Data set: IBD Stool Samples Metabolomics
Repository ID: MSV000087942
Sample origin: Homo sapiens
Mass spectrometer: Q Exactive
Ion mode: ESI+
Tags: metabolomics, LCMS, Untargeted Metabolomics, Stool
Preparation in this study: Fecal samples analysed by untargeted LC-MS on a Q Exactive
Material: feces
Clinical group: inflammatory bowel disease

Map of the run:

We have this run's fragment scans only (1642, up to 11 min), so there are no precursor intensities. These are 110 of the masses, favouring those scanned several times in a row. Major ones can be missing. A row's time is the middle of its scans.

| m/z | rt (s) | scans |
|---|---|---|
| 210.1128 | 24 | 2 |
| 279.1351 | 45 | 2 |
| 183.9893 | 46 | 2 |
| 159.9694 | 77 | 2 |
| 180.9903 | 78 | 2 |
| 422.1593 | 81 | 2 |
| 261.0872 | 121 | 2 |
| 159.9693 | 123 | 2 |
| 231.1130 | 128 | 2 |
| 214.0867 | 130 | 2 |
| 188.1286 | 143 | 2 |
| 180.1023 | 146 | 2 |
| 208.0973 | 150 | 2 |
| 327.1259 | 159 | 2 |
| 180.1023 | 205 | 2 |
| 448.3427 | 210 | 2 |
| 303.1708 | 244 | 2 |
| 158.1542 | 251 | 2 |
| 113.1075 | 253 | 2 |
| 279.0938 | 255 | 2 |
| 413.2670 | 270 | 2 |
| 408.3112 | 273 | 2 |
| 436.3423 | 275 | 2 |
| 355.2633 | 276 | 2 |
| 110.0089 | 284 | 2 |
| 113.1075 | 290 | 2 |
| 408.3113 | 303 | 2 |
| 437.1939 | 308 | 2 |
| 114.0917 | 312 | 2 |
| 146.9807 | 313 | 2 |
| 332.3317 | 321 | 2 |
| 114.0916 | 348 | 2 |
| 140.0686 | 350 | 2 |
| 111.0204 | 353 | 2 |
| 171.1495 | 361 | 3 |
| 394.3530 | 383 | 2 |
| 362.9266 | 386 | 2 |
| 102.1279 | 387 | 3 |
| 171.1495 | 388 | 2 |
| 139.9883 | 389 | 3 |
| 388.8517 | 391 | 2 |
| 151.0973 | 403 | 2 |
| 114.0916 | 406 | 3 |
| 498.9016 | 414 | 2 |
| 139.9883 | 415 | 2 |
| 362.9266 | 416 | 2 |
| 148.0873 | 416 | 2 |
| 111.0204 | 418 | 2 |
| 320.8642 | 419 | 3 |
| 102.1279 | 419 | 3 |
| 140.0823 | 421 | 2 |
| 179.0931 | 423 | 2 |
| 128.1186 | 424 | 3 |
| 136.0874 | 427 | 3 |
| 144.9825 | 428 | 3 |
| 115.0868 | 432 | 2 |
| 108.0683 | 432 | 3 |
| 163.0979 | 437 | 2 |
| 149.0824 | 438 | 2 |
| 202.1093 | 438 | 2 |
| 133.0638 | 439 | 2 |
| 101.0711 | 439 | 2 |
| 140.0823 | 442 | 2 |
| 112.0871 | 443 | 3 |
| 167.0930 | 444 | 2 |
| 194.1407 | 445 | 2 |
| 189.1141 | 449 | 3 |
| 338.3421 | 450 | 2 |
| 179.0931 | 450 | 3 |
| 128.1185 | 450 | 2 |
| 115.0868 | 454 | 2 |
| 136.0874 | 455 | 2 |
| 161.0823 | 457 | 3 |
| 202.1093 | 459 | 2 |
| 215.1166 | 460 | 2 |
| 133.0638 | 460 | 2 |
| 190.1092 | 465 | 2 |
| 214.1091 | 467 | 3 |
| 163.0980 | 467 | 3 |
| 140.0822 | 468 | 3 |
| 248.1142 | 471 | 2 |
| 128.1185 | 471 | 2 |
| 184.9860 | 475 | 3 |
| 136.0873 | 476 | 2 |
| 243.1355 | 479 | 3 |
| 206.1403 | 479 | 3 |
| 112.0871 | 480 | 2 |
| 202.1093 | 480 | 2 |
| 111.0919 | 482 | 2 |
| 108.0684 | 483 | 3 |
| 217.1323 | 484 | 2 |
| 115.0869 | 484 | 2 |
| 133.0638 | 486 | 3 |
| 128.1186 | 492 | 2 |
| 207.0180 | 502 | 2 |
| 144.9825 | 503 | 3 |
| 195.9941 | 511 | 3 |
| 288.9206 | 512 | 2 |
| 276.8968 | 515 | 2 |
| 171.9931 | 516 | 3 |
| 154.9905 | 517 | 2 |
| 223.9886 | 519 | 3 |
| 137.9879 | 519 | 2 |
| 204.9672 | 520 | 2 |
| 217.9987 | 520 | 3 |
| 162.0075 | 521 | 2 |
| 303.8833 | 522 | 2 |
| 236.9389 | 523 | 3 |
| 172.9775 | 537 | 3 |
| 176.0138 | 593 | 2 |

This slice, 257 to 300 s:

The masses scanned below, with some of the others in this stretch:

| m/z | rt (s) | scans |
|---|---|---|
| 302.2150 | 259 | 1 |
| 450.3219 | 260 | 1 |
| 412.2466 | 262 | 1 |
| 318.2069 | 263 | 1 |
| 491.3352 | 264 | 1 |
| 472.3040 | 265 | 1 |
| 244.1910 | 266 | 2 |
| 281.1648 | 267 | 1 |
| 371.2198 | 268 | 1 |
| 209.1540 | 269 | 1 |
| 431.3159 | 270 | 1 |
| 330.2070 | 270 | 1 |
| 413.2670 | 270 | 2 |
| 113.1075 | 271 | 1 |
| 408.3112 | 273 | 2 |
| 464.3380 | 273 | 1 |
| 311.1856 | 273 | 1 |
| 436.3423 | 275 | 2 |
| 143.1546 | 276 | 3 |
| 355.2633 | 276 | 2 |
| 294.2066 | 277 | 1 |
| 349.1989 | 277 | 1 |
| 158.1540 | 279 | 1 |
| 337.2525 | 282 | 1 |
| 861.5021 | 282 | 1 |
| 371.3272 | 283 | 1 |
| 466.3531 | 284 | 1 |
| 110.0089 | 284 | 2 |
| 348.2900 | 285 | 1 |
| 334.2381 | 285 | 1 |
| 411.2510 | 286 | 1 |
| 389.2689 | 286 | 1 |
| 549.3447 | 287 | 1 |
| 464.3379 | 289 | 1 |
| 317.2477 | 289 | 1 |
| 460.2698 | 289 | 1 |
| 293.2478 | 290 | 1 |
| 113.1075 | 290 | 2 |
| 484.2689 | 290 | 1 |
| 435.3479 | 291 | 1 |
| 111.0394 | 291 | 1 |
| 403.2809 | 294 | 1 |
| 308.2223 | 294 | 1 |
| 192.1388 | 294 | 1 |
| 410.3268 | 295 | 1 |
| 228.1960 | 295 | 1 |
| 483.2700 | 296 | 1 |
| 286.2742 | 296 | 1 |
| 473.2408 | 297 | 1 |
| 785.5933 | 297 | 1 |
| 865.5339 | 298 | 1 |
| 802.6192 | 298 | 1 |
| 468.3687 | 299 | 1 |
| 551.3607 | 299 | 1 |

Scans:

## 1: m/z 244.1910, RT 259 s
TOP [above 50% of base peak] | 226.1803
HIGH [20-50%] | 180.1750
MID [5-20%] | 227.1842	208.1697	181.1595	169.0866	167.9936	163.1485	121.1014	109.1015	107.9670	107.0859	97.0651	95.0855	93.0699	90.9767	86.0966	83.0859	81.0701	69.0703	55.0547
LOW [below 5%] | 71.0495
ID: C13H26NO3+; most likely C13H25NO3 as [M+H]+. No structure assigned.
Ranked candidates for C13H25NO3 [M+H]+: 13-amino-13-oxotridecanoic acid, NC(=O)CCCCCCCCCCCC(=O)O (in silico) (0.13); N-Undecanoylglycine, CCCCCCCCCCC(=O)NCC(=O)O (0.05); something else (0.82)
Peak assignments: m/z 55.0547 C4H7+; m/z 69.0703 C5H9+; m/z 71.0495 C4H7O+; m/z 81.0701 C6H9+; m/z 83.0859 C6H11+; m/z 86.0966 C5H12N+; m/z 93.0699 C7H9+; m/z 95.0855 C7H11+; m/z 97.0651 C6H9O+; m/z 107.0859 C8H11+; m/z 109.1015 C8H13+; m/z 121.1014 C9H13+; m/z 163.1485 C12H19+; m/z 180.1750 C12H22N+ loss of CH2O2 + H2O; m/z 181.1595 C12H21O+ loss of CH5NO2; m/z 208.1697 C13H22NO+ loss of 2 H2O; m/z 226.1803 C13H24NO2+ loss of H2O

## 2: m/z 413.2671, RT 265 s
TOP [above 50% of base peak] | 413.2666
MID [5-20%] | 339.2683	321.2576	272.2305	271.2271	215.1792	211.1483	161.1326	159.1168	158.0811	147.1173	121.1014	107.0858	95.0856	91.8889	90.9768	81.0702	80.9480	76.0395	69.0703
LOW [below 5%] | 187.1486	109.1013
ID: C24H38NaO4+; most likely C24H38O4 as [M+Na]+. No structure assigned. This scan alone may not settle the call.
Ranked candidates for C24H38O4 [M+Na]+: 3a,7k-chenodeoxy-cholic-acid, CC(CCC(=O)O)C1CCC2C3C(=O)CC4CC(O)CCC4(C)C3CCC12C (0.09); CC(CCC(=O)O)C1CCC2C3CC(=O)C4CC(O)CCC4(C)C3CCC12C (0.09); 3alpha,12beta-Dihydroxy-5beta-chol-9(11)-en-24-oic Acid, CC(CCC(=O)O)C1CCC2C3CCC4CC(O)CCC4(C)C3=CC(O)C12C (0.03); something else (0.79)
Peak assignments: m/z 69.0703 C5H9+; m/z 81.0702 C6H9+; m/z 95.0856 C7H11+; m/z 107.0858 C8H11+; m/z 109.1013 C8H13+; m/z 121.1014 C9H13+; m/z 147.1173 C11H15+; m/z 159.1168 C12H15+; m/z 161.1326 C12H17+; m/z 187.1486 C14H19+; m/z 211.1483 C16H19+; m/z 215.1792 C16H23+; m/z 271.2271 C16H31O3+; m/z 321.2576 C24H33+; m/z 339.2683 C24H35O+; m/z 413.2666 C24H38NaO4+ (precursor)

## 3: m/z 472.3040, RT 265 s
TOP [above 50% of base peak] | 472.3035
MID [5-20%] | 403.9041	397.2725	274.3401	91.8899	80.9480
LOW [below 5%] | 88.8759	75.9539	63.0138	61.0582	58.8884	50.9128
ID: Composition C26H43NNaO5+; not identified further. This scan alone may not settle the call.

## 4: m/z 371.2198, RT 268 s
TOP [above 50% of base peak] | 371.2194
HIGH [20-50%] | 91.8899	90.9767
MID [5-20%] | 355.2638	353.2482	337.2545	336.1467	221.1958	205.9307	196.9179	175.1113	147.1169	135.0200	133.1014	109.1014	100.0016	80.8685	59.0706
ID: Best ion formula, uncertain: C21H32NaO4+. This ion alone may not settle the call.

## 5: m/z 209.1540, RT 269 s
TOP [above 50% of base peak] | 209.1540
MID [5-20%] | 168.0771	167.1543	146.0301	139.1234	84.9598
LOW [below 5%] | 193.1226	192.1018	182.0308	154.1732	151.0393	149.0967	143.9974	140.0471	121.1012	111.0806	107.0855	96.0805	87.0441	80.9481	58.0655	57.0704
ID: Composition C13H21O2+; not identified further. This scan alone may not settle the call.

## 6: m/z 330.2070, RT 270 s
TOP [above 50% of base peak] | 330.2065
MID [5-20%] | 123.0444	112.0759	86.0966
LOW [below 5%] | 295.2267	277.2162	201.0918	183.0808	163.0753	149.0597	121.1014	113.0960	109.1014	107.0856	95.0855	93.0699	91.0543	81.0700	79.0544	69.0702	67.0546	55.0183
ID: C20H28NO3+; most likely C20H27NO3 as [M+H]+. No structure assigned.
Ranked candidates for C20H27NO3 [M+H]+: O=C(C=CCCCCC=Cc1ccc(O)c(O)c1)N1CCCCC1 (in silico) (0.22); something else (0.78)
Peak assignments: m/z 55.0183 C3H3O+; m/z 67.0546 C5H7+; m/z 69.0702 C5H9+; m/z 79.0544 C6H7+; m/z 81.0700 C6H9+; m/z 86.0966 C5H12N+; m/z 91.0543 C7H7+; m/z 93.0699 C7H9+; m/z 95.0855 C7H11+; m/z 107.0856 C8H11+; m/z 109.1014 C8H13+; m/z 112.0759 C6H10NO+; m/z 113.0960 C7H13O+; m/z 121.1014 C9H13+; m/z 123.0444 C7H7O2+; m/z 149.0597 C9H9O2+; m/z 163.0753 C10H11O2+; m/z 183.0808 C13H11O+; m/z 201.0918 C13H13O2+; m/z 330.2065 C20H28NO3+ (precursor)

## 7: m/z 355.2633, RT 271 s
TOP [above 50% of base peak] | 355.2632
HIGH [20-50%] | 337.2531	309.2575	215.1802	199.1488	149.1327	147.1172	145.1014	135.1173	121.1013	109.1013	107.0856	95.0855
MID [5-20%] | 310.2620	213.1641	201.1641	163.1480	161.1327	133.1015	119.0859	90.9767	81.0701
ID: Composition C24H35O2+; not identified further.
Peak assignments: m/z 81.0701 C6H9+; m/z 95.0855 C7H11+; m/z 107.0856 C8H11+; m/z 109.1013 C8H13+; m/z 119.0859 C9H11+; m/z 121.1013 C9H13+; m/z 133.1015 C10H13+; m/z 135.1173 C10H15+; m/z 145.1014 C11H13+; m/z 147.1172 C11H15+; m/z 149.1327 C11H17+; m/z 161.1327 C12H17+; m/z 163.1480 C12H19+; m/z 199.1488 C15H19+; m/z 201.1641 C15H21+; m/z 213.1641 C16H21+; m/z 215.1802 C16H23+; m/z 309.2575 C23H33+ loss of CH2O2; m/z 337.2531 C24H33O+ loss of H2O; m/z 355.2632 C24H35O2+ (precursor)

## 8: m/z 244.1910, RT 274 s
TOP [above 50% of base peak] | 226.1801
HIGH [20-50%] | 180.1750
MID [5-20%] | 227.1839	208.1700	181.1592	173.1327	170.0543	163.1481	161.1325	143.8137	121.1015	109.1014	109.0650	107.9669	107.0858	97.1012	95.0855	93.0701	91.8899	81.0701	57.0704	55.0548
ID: C13H26NO3+; most likely C13H25NO3 as [M+H]+. No structure assigned. Class: Fatty Acyls.
Ranked candidates for C13H25NO3 [M+H]+: 13-amino-13-oxotridecanoic acid, NC(=O)CCCCCCCCCCCC(=O)O (in silico) (0.21); something else (0.79)
Peak assignments: m/z 55.0548 C4H7+; m/z 57.0704 C4H9+; m/z 81.0701 C6H9+; m/z 93.0701 C7H9+; m/z 95.0855 C7H11+; m/z 97.1012 C7H13+; m/z 107.0858 C8H11+; m/z 109.0650 C7H9O+; m/z 109.1014 C8H13+; m/z 121.1015 C9H13+; m/z 161.1325 C12H17+; m/z 163.1481 C12H19+; m/z 173.1327 C13H17+; m/z 180.1750 C12H22N+ loss of CH2O2 + H2O; m/z 181.1592 C12H21O+ loss of CH5NO2; m/z 208.1700 C13H22NO+ loss of 2 H2O; m/z 226.1801 C13H24NO2+ loss of H2O

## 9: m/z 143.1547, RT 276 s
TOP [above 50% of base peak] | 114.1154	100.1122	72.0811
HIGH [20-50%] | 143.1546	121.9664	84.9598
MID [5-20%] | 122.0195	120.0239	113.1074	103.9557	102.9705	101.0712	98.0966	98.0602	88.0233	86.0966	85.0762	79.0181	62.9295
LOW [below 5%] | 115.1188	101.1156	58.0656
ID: Composition C8H19N2+; not identified further.
Peak assignments: m/z 72.0811 C4H10N+ loss of C4H9N; m/z 85.0762 C4H9N2+ loss of C4H10; m/z 86.0966 C5H12N+ loss of C3H7N; m/z 98.0966 C6H12N+ loss of C2H7N; m/z 100.1122 C6H14N+ loss of C2H5N; m/z 113.1074 C6H13N2+ loss of C2H6; m/z 143.1546 C8H19N2+ (precursor)

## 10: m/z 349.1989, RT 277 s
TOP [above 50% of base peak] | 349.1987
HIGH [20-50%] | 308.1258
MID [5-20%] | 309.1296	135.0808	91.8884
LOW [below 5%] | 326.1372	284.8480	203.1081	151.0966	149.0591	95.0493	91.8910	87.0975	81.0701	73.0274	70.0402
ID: Composition C18H30NaO5+; not identified further. This ion alone may not settle the call.

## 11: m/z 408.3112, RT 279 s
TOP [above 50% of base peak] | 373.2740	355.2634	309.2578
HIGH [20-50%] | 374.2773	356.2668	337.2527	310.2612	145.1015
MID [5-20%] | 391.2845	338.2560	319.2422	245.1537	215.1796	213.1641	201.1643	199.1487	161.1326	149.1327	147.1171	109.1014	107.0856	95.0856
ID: This mass peaks at the same time as that of scan 2, and together they fit one molecule, C24H38O4, as [M+Na]+ there and [M+NH4]+ here. [M+NH4]+ of C24H38O4. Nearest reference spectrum 12-Ketolithocholic acid, CC(CCC(=O)O)C1CCC2C3CCC4CC(O)CCC4(C)C3CC(=O)C12C; the fit is partial, so an isomer is as likely.
Peak assignments: m/z 95.0856 C7H11+; m/z 107.0856 C8H11+; m/z 109.1014 C8H13+; m/z 145.1015 C11H13+; m/z 147.1171 C11H15+; m/z 149.1327 C11H17+; m/z 161.1326 C12H17+; m/z 199.1487 C15H19+; m/z 201.1643 C15H21+; m/z 213.1641 C16H21+; m/z 215.1796 C16H23+; m/z 309.2578 C23H33+; m/z 337.2527 C24H33O+; m/z 355.2634 C24H35O2+ loss of 2 H2O + NH3; m/z 373.2740 C24H37O3+ loss of H2O + NH3; m/z 391.2845 C24H39O4+ loss of NH3

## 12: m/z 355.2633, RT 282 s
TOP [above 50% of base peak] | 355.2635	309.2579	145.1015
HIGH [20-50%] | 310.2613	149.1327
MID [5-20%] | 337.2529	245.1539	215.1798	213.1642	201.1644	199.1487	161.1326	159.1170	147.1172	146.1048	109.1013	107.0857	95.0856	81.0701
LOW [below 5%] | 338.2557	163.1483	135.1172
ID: Appears at about the same time as scan 11, and the two masses fit one molecule, C24H38O4, as [M+NH4]+ there and [M+H-2H2O]+ here. That would make the ion C24H35O2+.
Peak assignments: m/z 81.0701 C6H9+; m/z 95.0856 C7H11+; m/z 107.0857 C8H11+; m/z 109.1013 C8H13+; m/z 135.1172 C10H15+; m/z 145.1015 C11H13+; m/z 147.1172 C11H15+; m/z 149.1327 C11H17+; m/z 159.1170 C12H15+; m/z 161.1326 C12H17+; m/z 163.1483 C12H19+; m/z 199.1487 C15H19+; m/z 201.1644 C15H21+; m/z 213.1642 C16H21+; m/z 215.1798 C16H23+; m/z 245.1539 C16H21O2+; m/z 309.2579 C23H33+ loss of CH2O2; m/z 337.2529 C24H33O+ loss of H2O; m/z 355.2635 C24H35O2+ (precursor)

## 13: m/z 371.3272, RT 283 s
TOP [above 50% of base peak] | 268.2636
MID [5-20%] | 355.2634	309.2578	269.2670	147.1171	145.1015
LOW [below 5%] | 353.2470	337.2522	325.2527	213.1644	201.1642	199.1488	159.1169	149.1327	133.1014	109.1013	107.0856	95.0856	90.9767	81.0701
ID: Best ion formula, uncertain: C21H43N2O3+.
Peak assignments: m/z 145.1015 C11H13+; m/z 147.1171 C11H15+; m/z 149.1327 C11H17+; m/z 268.2636 C17H34NO+

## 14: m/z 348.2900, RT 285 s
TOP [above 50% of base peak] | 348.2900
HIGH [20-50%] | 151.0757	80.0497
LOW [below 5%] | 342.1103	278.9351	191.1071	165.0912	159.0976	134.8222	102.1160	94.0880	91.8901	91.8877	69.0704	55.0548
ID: C22H38NO2+; most likely C22H38NO2 as [M]+. No structure assigned.
Ranked candidates for C22H38NO2 [M]+: 17-pyridin-1-ium-1-ylheptadecanoic acid, O=C(O)CCCCCCCCCCCCCCCC[n+]1ccccc1 (0.48); something else (0.52)
Peak assignments: m/z 55.0548 C4H7+; m/z 69.0704 C5H9+; m/z 80.0497 C5H6N+; m/z 151.0757 C9H11O2+; m/z 165.0912 C10H13O2+; m/z 191.1071 C12H15O2+; m/z 348.2900 C22H38NO2+ (precursor)

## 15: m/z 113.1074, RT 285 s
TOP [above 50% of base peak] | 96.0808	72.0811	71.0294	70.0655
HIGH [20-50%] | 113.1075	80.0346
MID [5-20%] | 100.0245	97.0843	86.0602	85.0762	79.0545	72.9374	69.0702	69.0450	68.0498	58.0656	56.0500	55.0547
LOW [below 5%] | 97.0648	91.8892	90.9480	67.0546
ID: Composition C6H13N2+; not identified further.
Peak assignments: m/z 55.0547 C4H7+ loss of C2H6N2; m/z 56.0500 C3H6N+ loss of C3H7N; m/z 58.0656 C3H8N+ loss of C3H5N; m/z 67.0546 C5H7+ loss of CH6N2; m/z 68.0498 C4H6N+ loss of C2H7N; m/z 69.0450 C3H5N2+ loss of C3H8; m/z 69.0702 C5H9+ loss of CH4N2; m/z 70.0655 C4H8N+ loss of C2H5N; m/z 72.0811 C4H10N+ loss of C2H3N; m/z 85.0762 C4H9N2+ loss of C2H4; m/z 96.0808 C6H10N+ loss of NH3; m/z 113.1075 C6H13N2+ (precursor)

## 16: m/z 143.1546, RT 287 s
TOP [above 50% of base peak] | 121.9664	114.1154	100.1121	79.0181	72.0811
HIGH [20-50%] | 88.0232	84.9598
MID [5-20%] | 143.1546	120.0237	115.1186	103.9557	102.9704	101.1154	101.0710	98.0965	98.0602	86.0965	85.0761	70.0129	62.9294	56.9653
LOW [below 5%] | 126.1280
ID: Composition C8H19N2+; not identified further.
Peak assignments: m/z 72.0811 C4H10N+ loss of C4H9N; m/z 85.0761 C4H9N2+ loss of C4H10; m/z 86.0965 C5H12N+ loss of C3H7N; m/z 98.0965 C6H12N+ loss of C2H7N; m/z 100.1121 C6H14N+ loss of C2H5N; m/z 126.1280 C8H16N+ loss of NH3; m/z 143.1546 C8H19N2+ (precursor)

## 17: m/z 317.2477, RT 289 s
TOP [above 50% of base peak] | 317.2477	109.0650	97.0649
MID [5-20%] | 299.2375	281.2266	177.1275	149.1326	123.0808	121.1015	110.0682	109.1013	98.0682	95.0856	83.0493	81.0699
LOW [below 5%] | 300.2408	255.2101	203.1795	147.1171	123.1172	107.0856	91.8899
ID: [M+H]+ of C21H32O2; best candidate, uncertain: 20-hydroxypregn-4-en-3-one, CC(O)C1CCC2C3CCC4=CC(=O)CCC4(C)C3CCC12C.
Ranked candidates for C21H32O2 [M+H]+: 20-hydroxypregn-4-en-3-one, CC(O)C1CCC2C3CCC4=CC(=O)CCC4(C)C3CCC12C (0.56); Calusterone, CC1CC2=CC(=O)CCC2(C)C2CCC3(C)C(CCC3(C)O)C12 (0.07); CC1CC2=CC(=O)CCC2(C)C2CCC3(C)C(O)CCC3C12C (0.04); something else (0.33)
Peak assignments: m/z 81.0699 C6H9+; m/z 83.0493 C5H7O+; m/z 95.0856 C7H11+; m/z 97.0649 C6H9O+; m/z 107.0856 C8H11+; m/z 109.0650 C7H9O+; m/z 109.1013 C8H13+; m/z 121.1015 C9H13+; m/z 123.0808 C8H11O+; m/z 123.1172 C9H15+; m/z 147.1171 C11H15+; m/z 149.1326 C11H17+; m/z 177.1275 C12H17O+; m/z 203.1795 C15H23+; m/z 281.2266 C21H29+ loss of 2 H2O; m/z 299.2375 C21H31O+ loss of H2O; m/z 317.2477 C21H33O2+ (precursor)

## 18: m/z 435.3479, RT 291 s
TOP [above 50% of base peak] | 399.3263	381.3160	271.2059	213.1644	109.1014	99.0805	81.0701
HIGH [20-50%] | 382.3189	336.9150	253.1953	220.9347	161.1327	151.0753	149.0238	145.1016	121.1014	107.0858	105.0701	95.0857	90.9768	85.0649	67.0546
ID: Best ion formula, uncertain: C27H47O4+.
Peak assignments: m/z 67.0546 C5H7+; m/z 81.0701 C6H9+; m/z 85.0649 C5H9O+; m/z 95.0857 C7H11+; m/z 99.0805 C6H11O+; m/z 105.0701 C8H9+; m/z 107.0858 C8H11+; m/z 109.1014 C8H13+; m/z 121.1014 C9H13+; m/z 145.1016 C11H13+; m/z 149.0238 C8H5O3+; m/z 151.0753 C9H11O2+; m/z 161.1327 C12H17+; m/z 213.1644 C16H21+; m/z 381.3160 C27H41O+ loss of 3 H2O; m/z 399.3263 C27H43O2+ loss of 2 H2O

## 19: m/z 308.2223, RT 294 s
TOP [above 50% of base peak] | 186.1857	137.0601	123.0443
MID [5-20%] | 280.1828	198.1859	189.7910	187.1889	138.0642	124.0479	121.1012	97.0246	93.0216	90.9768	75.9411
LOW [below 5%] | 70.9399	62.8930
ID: [M+H]+ of C18H29NO3; best candidate, uncertain: Dihydrocapsaicin, COc1cc(CNC(=O)CCCCCCC(C)C)ccc1O.
Ranked candidates for C18H29NO3 [M+H]+: Dihydrocapsaicin, COc1cc(CNC(=O)CCCCCCC(C)C)ccc1O (0.50); N-[(4-hydroxy-3-methoxyphenyl)methyl]-7-methylnonanamide, CCC(C)CCCCCC(=O)NCc1ccc(O)c(OC)c1 (0.05); n-vanillyldecanamide, CCCCCCCCCC(=O)NCc1ccc(O)c(OC)c1 (0.03); something else (0.42)
Peak assignments: m/z 121.1012 C9H13+; m/z 123.0443 C7H7O2+; m/z 137.0601 C8H9O2+; m/z 186.1857 C11H24NO+; m/z 198.1859 C12H24NO+

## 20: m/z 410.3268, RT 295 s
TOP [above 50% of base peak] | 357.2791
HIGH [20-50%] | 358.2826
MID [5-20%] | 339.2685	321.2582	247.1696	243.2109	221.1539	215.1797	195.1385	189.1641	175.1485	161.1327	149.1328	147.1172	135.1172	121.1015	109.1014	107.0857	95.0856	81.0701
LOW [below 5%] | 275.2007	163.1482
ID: Level 2: Deoxycholic acid | C24H40O4 | [M+NH4]+ | CC(CCC(=O)O)C1CCC2C3CCC4CC(O)CCC4(C)C3CC(O)C12C The spectrum does not separate it from ChenoDeoxyCholic acid (CC(CCC(=O)O)C1CCC2C3C(O)CC4CC(O)CCC4(C)C3CCC12C).
Peak assignments: m/z 81.0701 C6H9+; m/z 95.0856 C7H11+; m/z 107.0857 C8H11+; m/z 109.1014 C8H13+; m/z 121.1015 C9H13+; m/z 135.1172 C10H15+; m/z 147.1172 C11H15+; m/z 149.1328 C11H17+; m/z 161.1327 C12H17+; m/z 163.1482 C12H19+; m/z 175.1485 C13H19+; m/z 189.1641 C14H21+; m/z 195.1385 C12H19O2+; m/z 215.1797 C16H23+; m/z 221.1539 C14H21O2+; m/z 321.2582 C24H33+; m/z 339.2685 C24H35O+; m/z 357.2791 C24H37O2+ loss of 2 H2O + NH3

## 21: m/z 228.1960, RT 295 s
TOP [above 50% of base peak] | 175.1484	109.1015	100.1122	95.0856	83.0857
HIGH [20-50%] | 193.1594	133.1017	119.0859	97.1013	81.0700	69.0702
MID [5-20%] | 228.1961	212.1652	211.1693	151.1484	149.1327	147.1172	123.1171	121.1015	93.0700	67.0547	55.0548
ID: Composition C13H26NO2+; not identified further.
Peak assignments: m/z 55.0548 C4H7+; m/z 67.0547 C5H7+; m/z 69.0702 C5H9+; m/z 81.0700 C6H9+; m/z 83.0857 C6H11+; m/z 93.0700 C7H9+; m/z 95.0856 C7H11+; m/z 97.1013 C7H13+; m/z 100.1122 C6H14N+; m/z 109.1015 C8H13+; m/z 119.0859 C9H11+; m/z 121.1015 C9H13+; m/z 123.1171 C9H15+; m/z 133.1017 C10H13+; m/z 147.1172 C11H15+; m/z 149.1327 C11H17+; m/z 151.1484 C11H19+ loss of C2H7NO2; m/z 175.1484 C13H19+ loss of 2 H2O + NH3; m/z 193.1594 C13H21O+ loss of H2O + NH3; m/z 211.1693 C13H23O2+ loss of NH3; m/z 212.1652 C12H22NO2+ loss of CH4; m/z 228.1961 C13H26NO2+ (precursor)

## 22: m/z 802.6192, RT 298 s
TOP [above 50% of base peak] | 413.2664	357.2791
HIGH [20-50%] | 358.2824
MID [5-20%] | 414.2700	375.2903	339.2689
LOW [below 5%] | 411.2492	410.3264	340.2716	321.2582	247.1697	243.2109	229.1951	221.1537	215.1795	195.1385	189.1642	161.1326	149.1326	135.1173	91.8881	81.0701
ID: Elutes with scan 20, and the two masses fit one molecule, C24H40O4, as [M+NH4]+ there and [2M+NH4]+ here. That would make the ion C48H84NO8+.

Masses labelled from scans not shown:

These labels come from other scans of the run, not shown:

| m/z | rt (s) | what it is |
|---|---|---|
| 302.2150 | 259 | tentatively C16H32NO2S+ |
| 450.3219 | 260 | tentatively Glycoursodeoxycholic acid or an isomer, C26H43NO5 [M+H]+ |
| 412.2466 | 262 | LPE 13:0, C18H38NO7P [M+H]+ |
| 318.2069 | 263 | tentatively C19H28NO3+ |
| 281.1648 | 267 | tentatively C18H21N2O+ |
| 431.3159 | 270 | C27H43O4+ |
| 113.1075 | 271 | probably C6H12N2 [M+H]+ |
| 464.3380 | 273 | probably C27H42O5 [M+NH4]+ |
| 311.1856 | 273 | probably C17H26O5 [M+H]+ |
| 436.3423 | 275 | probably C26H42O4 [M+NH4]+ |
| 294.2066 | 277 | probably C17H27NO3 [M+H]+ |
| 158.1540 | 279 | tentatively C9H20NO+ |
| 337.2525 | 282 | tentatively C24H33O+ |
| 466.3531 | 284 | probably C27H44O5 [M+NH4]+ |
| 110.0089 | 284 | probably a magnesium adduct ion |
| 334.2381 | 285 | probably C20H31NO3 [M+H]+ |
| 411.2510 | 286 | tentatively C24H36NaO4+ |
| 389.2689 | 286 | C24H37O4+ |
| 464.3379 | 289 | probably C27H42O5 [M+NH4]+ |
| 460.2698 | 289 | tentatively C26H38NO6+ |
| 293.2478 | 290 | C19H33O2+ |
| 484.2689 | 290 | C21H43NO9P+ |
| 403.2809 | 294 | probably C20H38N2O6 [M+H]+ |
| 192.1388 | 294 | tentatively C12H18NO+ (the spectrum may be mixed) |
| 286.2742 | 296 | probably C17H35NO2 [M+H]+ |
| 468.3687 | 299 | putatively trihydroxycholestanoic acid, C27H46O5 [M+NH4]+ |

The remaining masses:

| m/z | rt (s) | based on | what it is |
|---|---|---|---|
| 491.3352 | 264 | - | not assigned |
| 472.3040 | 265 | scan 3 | probably C26H43NNaO5+ |
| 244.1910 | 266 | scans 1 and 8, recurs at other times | probably C13H25NO3 [M+H]+ (perhaps background, or a peak's tail) |
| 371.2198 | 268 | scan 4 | tentatively C21H32NaO4+ |
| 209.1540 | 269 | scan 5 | probably C13H21O2+ |
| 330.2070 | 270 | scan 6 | probably C20H27NO3 [M+H]+ |
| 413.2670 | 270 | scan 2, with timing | probably [M+Na]+ of the molecule that gives 408.3112 (tentatively 12-Ketolithocholic acid or an isomer) |
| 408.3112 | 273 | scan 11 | tentatively 12-Ketolithocholic acid or an isomer, C24H38O4 [M+NH4]+ |
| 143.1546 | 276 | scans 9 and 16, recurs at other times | C8H19N2+ (perhaps background, or a peak's tail) |
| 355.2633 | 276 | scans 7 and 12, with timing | probably [M+H-2H2O]+ of the molecule that gives 408.3112 (tentatively 12-Ketolithocholic acid or an isomer) |
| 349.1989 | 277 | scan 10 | probably C18H30NaO5+ |
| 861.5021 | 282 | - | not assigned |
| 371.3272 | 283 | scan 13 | tentatively C21H43N2O3+ |
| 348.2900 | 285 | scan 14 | probably C22H38NO2 [M]+ |
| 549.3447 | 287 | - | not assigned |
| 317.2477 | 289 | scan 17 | tentatively 20-hydroxypregn-4-en-3-one, C21H32O2 [M+H]+ |
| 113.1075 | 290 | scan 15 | C6H13N2+ |
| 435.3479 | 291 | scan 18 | tentatively C27H47O4+ |
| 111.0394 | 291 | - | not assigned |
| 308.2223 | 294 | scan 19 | tentatively Dihydrocapsaicin, C18H29NO3 [M+H]+ |
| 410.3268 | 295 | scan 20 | putatively Deoxycholic acid or an isomer, C24H40O4 [M+NH4]+ |
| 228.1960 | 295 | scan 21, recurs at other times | C13H26NO2+ (perhaps background, or a peak's tail) |
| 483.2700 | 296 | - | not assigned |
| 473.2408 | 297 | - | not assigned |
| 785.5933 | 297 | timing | probably [2M+H]+ of the molecule that gives 410.3268 (putatively Deoxycholic acid or an isomer) |
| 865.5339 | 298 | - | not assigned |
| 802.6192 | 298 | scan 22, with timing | probably [2M+NH4]+ of the molecule that gives 410.3268 (putatively Deoxycholic acid or an isomer) |
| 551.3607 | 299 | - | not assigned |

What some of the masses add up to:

- At 273 s, 3 masses probably come from one molecule, tentatively 12-Ketolithocholic acid or an isomer (C24H38O4): 408.3112 [M+NH4]+, 413.2670 [M+Na]+ and 355.2633 [M+H-2H2O]+.
- At 295 s, 3 masses probably come from one molecule, putatively Deoxycholic acid or an isomer (C24H40O4): 410.3268 [M+NH4]+, 785.5933 [2M+H]+ and 802.6192 [2M+NH4]+.